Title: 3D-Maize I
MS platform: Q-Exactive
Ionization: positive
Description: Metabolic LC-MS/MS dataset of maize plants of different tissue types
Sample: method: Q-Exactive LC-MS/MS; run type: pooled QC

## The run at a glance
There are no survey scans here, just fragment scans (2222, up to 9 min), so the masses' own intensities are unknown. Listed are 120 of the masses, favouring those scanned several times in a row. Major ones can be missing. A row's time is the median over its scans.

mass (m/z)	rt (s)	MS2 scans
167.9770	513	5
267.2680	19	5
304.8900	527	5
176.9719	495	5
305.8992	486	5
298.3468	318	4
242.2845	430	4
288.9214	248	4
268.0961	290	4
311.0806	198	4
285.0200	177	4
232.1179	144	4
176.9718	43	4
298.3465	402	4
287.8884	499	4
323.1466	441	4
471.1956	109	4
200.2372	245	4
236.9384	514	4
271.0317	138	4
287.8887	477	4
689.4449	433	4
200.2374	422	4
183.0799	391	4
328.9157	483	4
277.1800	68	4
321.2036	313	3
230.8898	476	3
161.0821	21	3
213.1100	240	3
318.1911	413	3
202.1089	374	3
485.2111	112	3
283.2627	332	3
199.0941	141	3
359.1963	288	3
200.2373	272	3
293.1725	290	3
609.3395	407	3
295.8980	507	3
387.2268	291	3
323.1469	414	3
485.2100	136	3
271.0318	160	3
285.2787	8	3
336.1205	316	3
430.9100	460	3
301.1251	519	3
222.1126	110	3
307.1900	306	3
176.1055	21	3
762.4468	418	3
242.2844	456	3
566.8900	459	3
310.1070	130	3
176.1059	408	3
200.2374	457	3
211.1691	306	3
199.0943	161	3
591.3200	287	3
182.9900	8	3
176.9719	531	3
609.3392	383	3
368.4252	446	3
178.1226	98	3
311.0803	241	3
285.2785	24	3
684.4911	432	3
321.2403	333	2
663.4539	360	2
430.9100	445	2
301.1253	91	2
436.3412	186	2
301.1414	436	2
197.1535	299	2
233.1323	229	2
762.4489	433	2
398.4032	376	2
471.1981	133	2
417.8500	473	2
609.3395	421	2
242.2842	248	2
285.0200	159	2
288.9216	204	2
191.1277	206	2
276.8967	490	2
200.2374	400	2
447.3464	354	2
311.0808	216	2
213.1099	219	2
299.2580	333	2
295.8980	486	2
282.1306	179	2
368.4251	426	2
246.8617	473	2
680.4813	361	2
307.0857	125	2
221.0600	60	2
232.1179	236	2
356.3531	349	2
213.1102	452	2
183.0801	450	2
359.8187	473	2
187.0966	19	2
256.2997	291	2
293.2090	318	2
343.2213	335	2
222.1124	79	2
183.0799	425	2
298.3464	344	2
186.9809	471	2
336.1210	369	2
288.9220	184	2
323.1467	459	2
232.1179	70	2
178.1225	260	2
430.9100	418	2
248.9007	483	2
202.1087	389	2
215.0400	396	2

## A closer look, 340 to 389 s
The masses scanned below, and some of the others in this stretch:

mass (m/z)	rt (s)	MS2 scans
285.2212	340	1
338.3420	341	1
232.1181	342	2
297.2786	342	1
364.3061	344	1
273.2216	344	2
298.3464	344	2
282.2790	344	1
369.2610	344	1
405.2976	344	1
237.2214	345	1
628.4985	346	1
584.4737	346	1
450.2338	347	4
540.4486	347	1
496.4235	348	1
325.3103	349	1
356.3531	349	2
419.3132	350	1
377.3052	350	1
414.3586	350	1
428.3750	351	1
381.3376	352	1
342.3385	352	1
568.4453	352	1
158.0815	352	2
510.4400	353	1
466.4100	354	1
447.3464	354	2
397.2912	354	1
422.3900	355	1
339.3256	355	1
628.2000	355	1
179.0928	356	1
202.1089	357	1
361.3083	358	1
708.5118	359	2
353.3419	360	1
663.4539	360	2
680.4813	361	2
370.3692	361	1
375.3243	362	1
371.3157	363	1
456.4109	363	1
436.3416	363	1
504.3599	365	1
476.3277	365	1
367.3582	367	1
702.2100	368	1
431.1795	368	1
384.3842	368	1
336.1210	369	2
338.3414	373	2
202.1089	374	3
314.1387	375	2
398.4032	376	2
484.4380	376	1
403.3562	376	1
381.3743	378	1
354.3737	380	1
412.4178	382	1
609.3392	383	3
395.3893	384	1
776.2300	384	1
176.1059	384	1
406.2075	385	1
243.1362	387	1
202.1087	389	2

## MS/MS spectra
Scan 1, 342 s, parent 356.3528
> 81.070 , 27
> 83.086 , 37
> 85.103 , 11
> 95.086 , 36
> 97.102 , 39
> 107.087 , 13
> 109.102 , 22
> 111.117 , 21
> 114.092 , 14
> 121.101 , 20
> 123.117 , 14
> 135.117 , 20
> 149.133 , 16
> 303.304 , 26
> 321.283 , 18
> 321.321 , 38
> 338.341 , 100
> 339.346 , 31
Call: Ion C22H46NO2+, likely [M+H]+ of C22H45NO2; structure open. Class: Fatty Acyls.
Peak formulas, by exact mass:
  81.070 C6H9+
  83.086 C6H11+
  95.086 C7H11+
  97.102 C7H13+
  109.102 C8H13+
  111.117 C8H15+
  114.092 C6H12NO+
  121.101 C9H13+
  123.117 C9H15+
  135.117 C10H15+
  149.133 C11H17+

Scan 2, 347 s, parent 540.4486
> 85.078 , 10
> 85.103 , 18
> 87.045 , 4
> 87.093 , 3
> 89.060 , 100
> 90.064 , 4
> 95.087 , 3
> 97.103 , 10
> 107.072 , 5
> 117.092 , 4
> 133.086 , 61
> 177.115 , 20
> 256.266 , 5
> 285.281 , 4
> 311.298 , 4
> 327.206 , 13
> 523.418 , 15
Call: Best ion formula, uncertain: C28H62NO8+. A better scan would help confirm this.
Peak formulas, by exact mass:
  107.072 C4H11O3+
  117.092 C6H13O2+

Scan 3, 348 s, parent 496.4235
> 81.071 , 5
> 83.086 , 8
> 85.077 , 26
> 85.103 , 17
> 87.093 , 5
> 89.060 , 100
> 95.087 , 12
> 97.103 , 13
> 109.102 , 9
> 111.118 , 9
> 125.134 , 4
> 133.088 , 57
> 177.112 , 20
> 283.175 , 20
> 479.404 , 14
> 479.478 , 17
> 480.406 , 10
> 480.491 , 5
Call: Fragments with one fitting formula: 89.060 C4H9O2+, 85.077 C4H9N2+. No formula scored well. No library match.

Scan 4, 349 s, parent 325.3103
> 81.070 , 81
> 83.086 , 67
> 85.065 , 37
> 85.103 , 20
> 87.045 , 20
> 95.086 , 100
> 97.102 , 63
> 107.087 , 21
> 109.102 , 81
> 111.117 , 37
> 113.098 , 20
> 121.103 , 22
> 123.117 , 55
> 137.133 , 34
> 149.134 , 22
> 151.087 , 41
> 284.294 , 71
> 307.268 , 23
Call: Formula candidates: C21H41O2+ 0.84. If right, neutral C21H40O2, [M+H]+. Under C21H41O2+: fragment formulas: 137.133 C10H17+, 123.117 C9H15+, 111.117 C8H15+, 109.102 C8H13+, 97.102 C7H13+, 95.086 C7H11+, 85.065 C5H9O+, 83.086 C6H11+, 81.070 C6H9+. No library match.

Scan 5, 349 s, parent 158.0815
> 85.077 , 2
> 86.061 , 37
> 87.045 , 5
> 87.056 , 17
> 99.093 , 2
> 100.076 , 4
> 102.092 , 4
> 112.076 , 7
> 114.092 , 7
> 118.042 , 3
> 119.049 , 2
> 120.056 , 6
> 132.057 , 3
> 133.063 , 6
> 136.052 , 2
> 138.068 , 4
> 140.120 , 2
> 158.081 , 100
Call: Best ion formula, uncertain: C7H12NO3+.
Peak formulas, by exact mass:
  86.061 C4H8NO+
  87.045 C4H7O2+
  100.076 C5H10NO+
  102.092 C5H12NO+
  112.076 C6H10NO+
  114.092 C6H12NO+
  158.081 C7H12NO3+ precursor

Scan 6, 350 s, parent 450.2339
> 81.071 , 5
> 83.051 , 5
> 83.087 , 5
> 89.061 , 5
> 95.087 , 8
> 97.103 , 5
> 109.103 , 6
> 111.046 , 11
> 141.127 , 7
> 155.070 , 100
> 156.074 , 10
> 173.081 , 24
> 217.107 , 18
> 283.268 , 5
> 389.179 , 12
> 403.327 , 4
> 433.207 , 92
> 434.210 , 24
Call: Formula candidates: C20H36NO10+ 0.86. If right, neutral C20H32O10, [M+NH4]+. Under C20H36NO10+: assigned ions: 433.207 C20H33O10+, 217.107 C10H17O5+, 173.081 C8H13O4+, 155.070 C8H11O3+, 141.127 C9H17O+. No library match.

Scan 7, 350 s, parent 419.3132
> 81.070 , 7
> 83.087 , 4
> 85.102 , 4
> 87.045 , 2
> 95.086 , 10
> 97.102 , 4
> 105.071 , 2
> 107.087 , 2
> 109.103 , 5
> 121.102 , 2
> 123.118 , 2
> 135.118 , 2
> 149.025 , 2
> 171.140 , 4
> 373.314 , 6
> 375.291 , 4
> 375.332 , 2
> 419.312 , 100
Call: Best ion formula, uncertain: C24H44NaO4+.

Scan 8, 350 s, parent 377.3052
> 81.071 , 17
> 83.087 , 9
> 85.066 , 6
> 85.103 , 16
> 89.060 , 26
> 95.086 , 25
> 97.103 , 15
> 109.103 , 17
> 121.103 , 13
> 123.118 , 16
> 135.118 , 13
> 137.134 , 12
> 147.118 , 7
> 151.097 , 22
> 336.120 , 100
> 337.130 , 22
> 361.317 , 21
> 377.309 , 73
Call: Fragments with one fitting formula: 151.097 C6H15O4+, 95.086 C7H11+, 89.060 C4H9O2+. No formula scored well. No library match.

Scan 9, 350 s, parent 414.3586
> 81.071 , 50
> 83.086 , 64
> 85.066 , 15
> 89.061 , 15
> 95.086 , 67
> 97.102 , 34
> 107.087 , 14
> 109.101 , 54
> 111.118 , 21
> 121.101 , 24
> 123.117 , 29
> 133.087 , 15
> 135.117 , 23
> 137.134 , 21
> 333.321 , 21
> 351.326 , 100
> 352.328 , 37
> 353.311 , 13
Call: Ion C24H48NO4+, likely [M+NH4]+ of C24H44O4; structure open.
Peak formulas, by exact mass:
  81.071 C6H9+
  83.086 C6H11+
  95.086 C7H11+
  97.102 C7H13+
  109.101 C8H13+
  121.101 C9H13+
  123.117 C9H15+
  135.117 C10H15+
  351.326 C23H43O2+

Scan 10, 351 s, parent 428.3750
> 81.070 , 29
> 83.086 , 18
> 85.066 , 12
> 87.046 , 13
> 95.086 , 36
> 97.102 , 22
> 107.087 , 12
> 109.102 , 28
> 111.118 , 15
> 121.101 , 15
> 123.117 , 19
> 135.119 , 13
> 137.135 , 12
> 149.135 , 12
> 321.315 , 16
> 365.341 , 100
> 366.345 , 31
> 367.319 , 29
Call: Fragments with one fitting formula: 123.117 C9H15+, 121.101 C9H13+, 109.102 C8H13+, 97.102 C7H13+, 95.086 C7H11+, 83.086 C6H11+, 81.070 C6H9+. No formula scored well. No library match.

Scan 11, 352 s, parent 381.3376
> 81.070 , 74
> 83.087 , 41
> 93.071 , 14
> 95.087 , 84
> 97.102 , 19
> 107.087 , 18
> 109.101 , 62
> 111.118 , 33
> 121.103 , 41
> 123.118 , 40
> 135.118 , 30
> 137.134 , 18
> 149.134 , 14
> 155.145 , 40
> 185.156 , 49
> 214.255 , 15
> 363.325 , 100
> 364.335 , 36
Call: Fragments with one fitting formula: 109.101 C8H13+, 81.070 C6H9+. No formula scored well. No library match.

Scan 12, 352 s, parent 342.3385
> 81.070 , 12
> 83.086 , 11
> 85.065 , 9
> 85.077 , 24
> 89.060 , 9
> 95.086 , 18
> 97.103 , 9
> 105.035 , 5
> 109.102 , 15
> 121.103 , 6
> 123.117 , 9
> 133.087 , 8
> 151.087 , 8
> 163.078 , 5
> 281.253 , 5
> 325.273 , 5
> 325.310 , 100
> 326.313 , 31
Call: Fragments with one fitting formula: 133.087 C6H13O3+, 123.117 C9H15+, 109.102 C8H13+, 95.086 C7H11+, 89.060 C4H9O2+, 85.077 C4H9N2+, 85.065 C5H9O+, 83.086 C6H11+, 81.070 C6H9+. No formula scored well. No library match.

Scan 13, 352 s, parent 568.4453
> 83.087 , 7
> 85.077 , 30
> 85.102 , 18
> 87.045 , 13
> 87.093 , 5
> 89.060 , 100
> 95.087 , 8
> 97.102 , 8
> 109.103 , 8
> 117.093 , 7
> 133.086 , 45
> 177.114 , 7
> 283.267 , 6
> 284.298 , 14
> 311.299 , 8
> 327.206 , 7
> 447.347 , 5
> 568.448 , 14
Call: Fragments with one fitting formula: 133.086 C6H13O3+, 89.060 C4H9O2+. No formula scored well. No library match.

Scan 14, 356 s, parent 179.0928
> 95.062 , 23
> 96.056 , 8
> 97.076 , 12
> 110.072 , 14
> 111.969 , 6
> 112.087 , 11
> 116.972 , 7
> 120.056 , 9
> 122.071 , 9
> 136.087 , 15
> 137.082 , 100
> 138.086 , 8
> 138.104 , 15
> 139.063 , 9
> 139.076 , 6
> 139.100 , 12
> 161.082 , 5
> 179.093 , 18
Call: Ion C8H11N4O+, likely [M+H]+ of C8H10N4O; structure open.
Peak formulas, by exact mass:
  96.056 C4H6N3+
  97.076 C5H9N2+
  110.072 C5H8N3+
  112.087 C5H10N3+
  120.056 C6H6N3+
  122.071 C6H8N3+
  136.087 C7H10N3+
  137.082 C6H9N4+
  161.082 C8H9N4+
  179.093 C8H11N4O+ precursor

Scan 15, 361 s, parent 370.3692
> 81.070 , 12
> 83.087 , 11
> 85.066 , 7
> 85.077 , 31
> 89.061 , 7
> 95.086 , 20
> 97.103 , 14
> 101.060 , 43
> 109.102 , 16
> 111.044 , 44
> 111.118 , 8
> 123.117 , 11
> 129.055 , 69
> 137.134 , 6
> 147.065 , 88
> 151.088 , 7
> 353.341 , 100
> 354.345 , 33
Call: Fragments with one fitting formula: 129.055 C6H9O3+, 123.117 C9H15+, 111.044 C6H7O2+, 109.102 C8H13+, 101.060 C5H9O2+, 95.086 C7H11+, 85.077 C4H9N2+, 81.070 C6H9+. No formula scored well. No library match.

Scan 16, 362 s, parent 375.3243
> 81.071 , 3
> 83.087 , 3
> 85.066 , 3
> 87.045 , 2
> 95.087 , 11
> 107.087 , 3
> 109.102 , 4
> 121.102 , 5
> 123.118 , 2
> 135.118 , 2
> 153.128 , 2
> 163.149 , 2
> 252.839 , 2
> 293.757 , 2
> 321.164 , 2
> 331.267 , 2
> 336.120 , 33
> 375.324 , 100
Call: Fragments with one fitting formula: 163.149 C12H19+, 153.128 C10H17O+. No formula scored well. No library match.

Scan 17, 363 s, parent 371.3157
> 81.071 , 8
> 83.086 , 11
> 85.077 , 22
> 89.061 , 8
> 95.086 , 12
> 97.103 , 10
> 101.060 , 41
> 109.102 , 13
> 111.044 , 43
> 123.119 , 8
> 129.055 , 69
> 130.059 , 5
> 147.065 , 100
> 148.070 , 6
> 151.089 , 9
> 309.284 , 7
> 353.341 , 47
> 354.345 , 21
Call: Ion formula C22H43O4+; adduct and structure open.
Peak formulas, by exact mass:
  83.086 C6H11+
  95.086 C7H11+
  101.060 C5H9O2+
  109.102 C8H13+
  111.044 C6H7O2+
  129.055 C6H9O3+
  147.065 C6H11O4+

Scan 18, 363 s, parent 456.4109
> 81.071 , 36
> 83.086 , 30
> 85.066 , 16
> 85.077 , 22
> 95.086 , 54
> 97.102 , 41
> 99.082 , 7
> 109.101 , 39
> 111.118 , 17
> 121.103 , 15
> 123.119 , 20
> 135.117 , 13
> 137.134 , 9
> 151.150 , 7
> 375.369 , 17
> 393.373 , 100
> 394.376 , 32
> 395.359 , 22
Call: Fragments with one fitting formula: 135.117 C10H15+, 109.101 C8H13+, 97.102 C7H13+, 95.086 C7H11+, 83.086 C6H11+. No formula scored well. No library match.

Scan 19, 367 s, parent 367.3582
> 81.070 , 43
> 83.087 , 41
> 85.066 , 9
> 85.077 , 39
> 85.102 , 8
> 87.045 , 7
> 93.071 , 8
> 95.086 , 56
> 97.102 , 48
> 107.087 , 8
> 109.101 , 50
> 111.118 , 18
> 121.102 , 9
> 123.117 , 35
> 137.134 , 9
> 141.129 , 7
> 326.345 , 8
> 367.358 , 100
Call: Best ion formula, uncertain: C24H47O2+. A better scan would help confirm this.
Peak formulas, by exact mass:
  81.070 C6H9+
  85.066 C5H9O+
  85.102 C6H13+
  87.045 C4H7O2+
  93.071 C7H9+
  95.086 C7H11+
  97.102 C7H13+
  109.101 C8H13+
  121.102 C9H13+
  123.117 C9H15+
  137.134 C10H17+
  367.358 C24H47O2+ precursor

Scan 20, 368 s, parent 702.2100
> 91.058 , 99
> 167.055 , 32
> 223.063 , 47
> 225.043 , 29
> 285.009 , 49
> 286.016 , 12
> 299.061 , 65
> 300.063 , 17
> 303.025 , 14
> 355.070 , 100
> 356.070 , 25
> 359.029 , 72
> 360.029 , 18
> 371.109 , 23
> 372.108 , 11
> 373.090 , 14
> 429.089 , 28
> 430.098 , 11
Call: Likely siloxane background ion.

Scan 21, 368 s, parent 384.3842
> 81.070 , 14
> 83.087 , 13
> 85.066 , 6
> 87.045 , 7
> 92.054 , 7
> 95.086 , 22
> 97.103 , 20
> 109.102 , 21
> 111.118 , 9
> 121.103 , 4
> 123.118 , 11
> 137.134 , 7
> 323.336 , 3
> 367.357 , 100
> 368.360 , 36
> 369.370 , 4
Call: Fragments with one fitting formula: 109.102 C8H13+, 95.086 C7H11+, 81.070 C6H9+. No formula scored well. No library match.

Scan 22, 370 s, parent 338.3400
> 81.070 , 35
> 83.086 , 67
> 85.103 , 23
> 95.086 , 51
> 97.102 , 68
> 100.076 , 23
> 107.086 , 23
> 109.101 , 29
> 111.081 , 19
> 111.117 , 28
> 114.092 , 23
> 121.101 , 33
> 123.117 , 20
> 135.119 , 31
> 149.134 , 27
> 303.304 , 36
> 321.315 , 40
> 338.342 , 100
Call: Ion C22H44NO+, likely [M+H]+ of C22H43NO; structure open. Class: Fatty Acyls.
Peak formulas, by exact mass:
  81.070 C6H9+
  83.086 C6H11+
  95.086 C7H11+
  97.102 C7H13+
  100.076 C5H10NO+
  107.086 C8H11+
  109.101 C8H13+
  111.081 C7H11O+
  111.117 C8H15+
  114.092 C6H12NO+
  121.101 C9H13+
  123.117 C9H15+
  338.342 C22H44NO+ precursor

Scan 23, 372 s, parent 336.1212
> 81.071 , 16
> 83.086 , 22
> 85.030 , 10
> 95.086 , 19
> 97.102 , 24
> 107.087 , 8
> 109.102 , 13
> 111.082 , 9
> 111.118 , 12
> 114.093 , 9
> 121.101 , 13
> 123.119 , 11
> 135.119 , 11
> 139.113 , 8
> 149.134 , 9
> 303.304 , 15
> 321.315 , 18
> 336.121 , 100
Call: Ion formula C18H19NNaO4+; adduct and structure open. Another ion of the same compound would help confirm this.

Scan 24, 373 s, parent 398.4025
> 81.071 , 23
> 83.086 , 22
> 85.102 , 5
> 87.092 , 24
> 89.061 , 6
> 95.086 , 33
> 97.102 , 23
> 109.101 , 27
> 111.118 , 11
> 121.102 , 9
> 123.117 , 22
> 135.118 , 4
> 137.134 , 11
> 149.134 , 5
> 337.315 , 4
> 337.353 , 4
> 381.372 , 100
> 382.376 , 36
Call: Fragments with one fitting formula: 123.117 C9H15+, 121.102 C9H13+, 109.101 C8H13+, 97.102 C7H13+, 95.086 C7H11+, 87.092 C4H11N2+, 83.086 C6H11+. No formula scored well. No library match.

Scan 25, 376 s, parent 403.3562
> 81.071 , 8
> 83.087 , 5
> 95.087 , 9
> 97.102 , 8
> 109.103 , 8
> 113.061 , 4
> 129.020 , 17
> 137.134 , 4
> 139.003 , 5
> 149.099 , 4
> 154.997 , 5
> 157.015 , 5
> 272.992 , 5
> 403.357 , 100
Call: Best ion formula, uncertain: C27H47O2+. A better scan would help confirm this.

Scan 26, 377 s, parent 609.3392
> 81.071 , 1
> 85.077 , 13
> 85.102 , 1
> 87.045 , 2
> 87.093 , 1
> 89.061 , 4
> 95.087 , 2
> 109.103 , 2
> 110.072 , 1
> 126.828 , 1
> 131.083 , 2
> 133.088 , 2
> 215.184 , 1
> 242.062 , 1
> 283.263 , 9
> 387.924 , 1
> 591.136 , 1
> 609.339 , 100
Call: Best ion formula, uncertain: C34H50NaO8+. A better scan would help confirm this.

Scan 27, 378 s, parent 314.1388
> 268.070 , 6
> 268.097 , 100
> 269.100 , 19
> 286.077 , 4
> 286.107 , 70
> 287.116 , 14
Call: C18H19NO4, seen as [M+H]+; assigned to Coumarin 314, CCOC(=O)c1cc2cc3c4c(c2oc1=O)CCCN4CCC3. Class: Coumarins and derivatives.
Peak formulas, by exact mass:
  268.097 C16H14NO3+
  286.107 C16H16NO4+
  287.116 C16H17NO4+•
Structure candidates for C18H19NO4 [M+H]+, most likely first:
  Coumarin 314, CCOC(=O)c1cc2cc3c4c(c2oc1=O)CCCN4CCC3 0.93
  not listed 0.07

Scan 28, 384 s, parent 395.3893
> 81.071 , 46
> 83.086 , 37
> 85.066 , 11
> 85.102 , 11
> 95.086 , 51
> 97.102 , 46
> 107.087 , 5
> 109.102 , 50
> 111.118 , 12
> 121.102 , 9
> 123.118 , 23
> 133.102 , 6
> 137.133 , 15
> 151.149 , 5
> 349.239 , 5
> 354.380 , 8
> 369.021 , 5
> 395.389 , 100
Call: Ion formula C26H51O2+; adduct and structure open.
Peak formulas, by exact mass:
  83.086 C6H11+
  85.066 C5H9O+
  95.086 C7H11+
  97.102 C7H13+
  107.087 C8H11+
  109.102 C8H13+
  111.118 C8H15+
  121.102 C9H13+
  133.102 C10H13+
  137.133 C10H17+
  151.149 C11H19+
  395.389 C26H51O2+ precursor

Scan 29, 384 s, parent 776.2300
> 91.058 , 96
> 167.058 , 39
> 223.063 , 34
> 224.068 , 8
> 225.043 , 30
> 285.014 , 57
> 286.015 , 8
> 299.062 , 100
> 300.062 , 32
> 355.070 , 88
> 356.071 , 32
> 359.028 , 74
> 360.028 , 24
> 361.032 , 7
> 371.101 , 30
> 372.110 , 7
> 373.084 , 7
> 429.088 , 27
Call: Likely siloxane background ion.

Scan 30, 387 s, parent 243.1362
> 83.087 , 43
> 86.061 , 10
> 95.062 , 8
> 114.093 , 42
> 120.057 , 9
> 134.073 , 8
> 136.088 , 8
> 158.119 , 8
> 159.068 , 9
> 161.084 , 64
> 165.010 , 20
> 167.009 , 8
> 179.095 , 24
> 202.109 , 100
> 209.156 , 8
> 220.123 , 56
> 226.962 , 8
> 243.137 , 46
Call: Best ion formula, uncertain: C12H15N6+. Another ion of the same compound would help confirm this.

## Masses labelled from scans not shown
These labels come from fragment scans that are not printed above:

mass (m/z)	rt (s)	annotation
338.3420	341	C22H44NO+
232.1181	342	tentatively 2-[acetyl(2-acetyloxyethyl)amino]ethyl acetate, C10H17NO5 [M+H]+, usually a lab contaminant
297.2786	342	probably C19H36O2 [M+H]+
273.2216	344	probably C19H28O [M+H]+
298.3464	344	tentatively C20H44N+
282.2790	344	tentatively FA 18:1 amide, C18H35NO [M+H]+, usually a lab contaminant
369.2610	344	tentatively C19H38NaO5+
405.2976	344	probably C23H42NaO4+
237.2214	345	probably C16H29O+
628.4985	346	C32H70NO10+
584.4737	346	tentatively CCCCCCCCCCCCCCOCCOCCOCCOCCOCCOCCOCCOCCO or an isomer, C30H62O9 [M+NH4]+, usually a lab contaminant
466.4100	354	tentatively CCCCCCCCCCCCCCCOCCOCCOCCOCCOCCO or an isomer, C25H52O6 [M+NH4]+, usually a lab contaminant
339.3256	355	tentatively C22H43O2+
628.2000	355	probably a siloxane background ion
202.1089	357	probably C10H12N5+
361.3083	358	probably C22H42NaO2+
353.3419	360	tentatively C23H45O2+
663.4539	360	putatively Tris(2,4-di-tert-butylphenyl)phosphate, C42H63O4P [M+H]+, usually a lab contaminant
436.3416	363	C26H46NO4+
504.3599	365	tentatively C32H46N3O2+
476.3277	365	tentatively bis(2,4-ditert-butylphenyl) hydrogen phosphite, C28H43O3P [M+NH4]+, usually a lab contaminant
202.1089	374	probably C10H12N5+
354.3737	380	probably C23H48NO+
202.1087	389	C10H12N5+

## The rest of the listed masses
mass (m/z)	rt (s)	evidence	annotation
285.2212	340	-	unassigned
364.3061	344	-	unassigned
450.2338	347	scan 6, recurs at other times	unassigned (perhaps background, or a peak's tail)
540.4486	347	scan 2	tentatively C28H62NO8+
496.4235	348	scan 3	unassigned
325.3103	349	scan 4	unassigned
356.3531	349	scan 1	probably C22H45NO2 [M+H]+
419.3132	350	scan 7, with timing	probably [M+Na]+ of the molecule that gives 414.3586 (C24H44O4)
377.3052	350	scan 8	unassigned
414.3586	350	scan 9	probably C24H44O4 [M+NH4]+
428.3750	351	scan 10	unassigned
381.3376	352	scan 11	unassigned
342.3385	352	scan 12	unassigned
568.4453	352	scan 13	unassigned
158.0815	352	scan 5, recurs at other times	tentatively C7H12NO3+ (perhaps background, or a peak's tail)
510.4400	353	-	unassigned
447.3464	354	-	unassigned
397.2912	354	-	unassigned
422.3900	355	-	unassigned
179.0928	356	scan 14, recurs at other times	probably C8H10N4O [M+H]+ (perhaps background, or a peak's tail)
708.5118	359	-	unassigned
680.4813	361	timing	probably [M+NH4]+ of the molecule that gives 663.4539 (putatively Tris(2,4-di-tert-butylphenyl)phosphate), usually a lab contaminant
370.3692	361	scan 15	unassigned
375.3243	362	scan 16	unassigned
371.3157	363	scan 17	C22H43O4+
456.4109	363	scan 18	unassigned
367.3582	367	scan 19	tentatively C24H47O2+
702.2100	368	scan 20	probably a siloxane background ion
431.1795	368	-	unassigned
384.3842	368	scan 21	unassigned
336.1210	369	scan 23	probably C18H19NNaO4+
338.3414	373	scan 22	probably C22H43NO [M+H]+
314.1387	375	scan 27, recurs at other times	Coumarin 314, C18H19NO4 [M+H]+, usually a lab contaminant (perhaps background, or a peak's tail)
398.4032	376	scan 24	unassigned
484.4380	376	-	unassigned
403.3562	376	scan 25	tentatively C27H47O2+
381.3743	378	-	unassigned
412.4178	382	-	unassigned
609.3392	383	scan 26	tentatively C34H50NaO8+
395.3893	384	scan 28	C26H51O2+
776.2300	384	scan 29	probably a siloxane background ion
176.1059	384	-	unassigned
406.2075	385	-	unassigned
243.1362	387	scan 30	tentatively C12H15N6+

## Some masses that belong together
- At 350 s, 2 masses probably come from one molecule, C24H44O4: 414.3586 [M+NH4]+ and 419.3132 [M+Na]+.
- At 360 s, 2 masses probably come from one molecule, putatively Tris(2,4-di-tert-butylphenyl)phosphate (C42H63O4P), usually a lab contaminant: 663.4539 [M+H]+ and 680.4813 [M+NH4]+.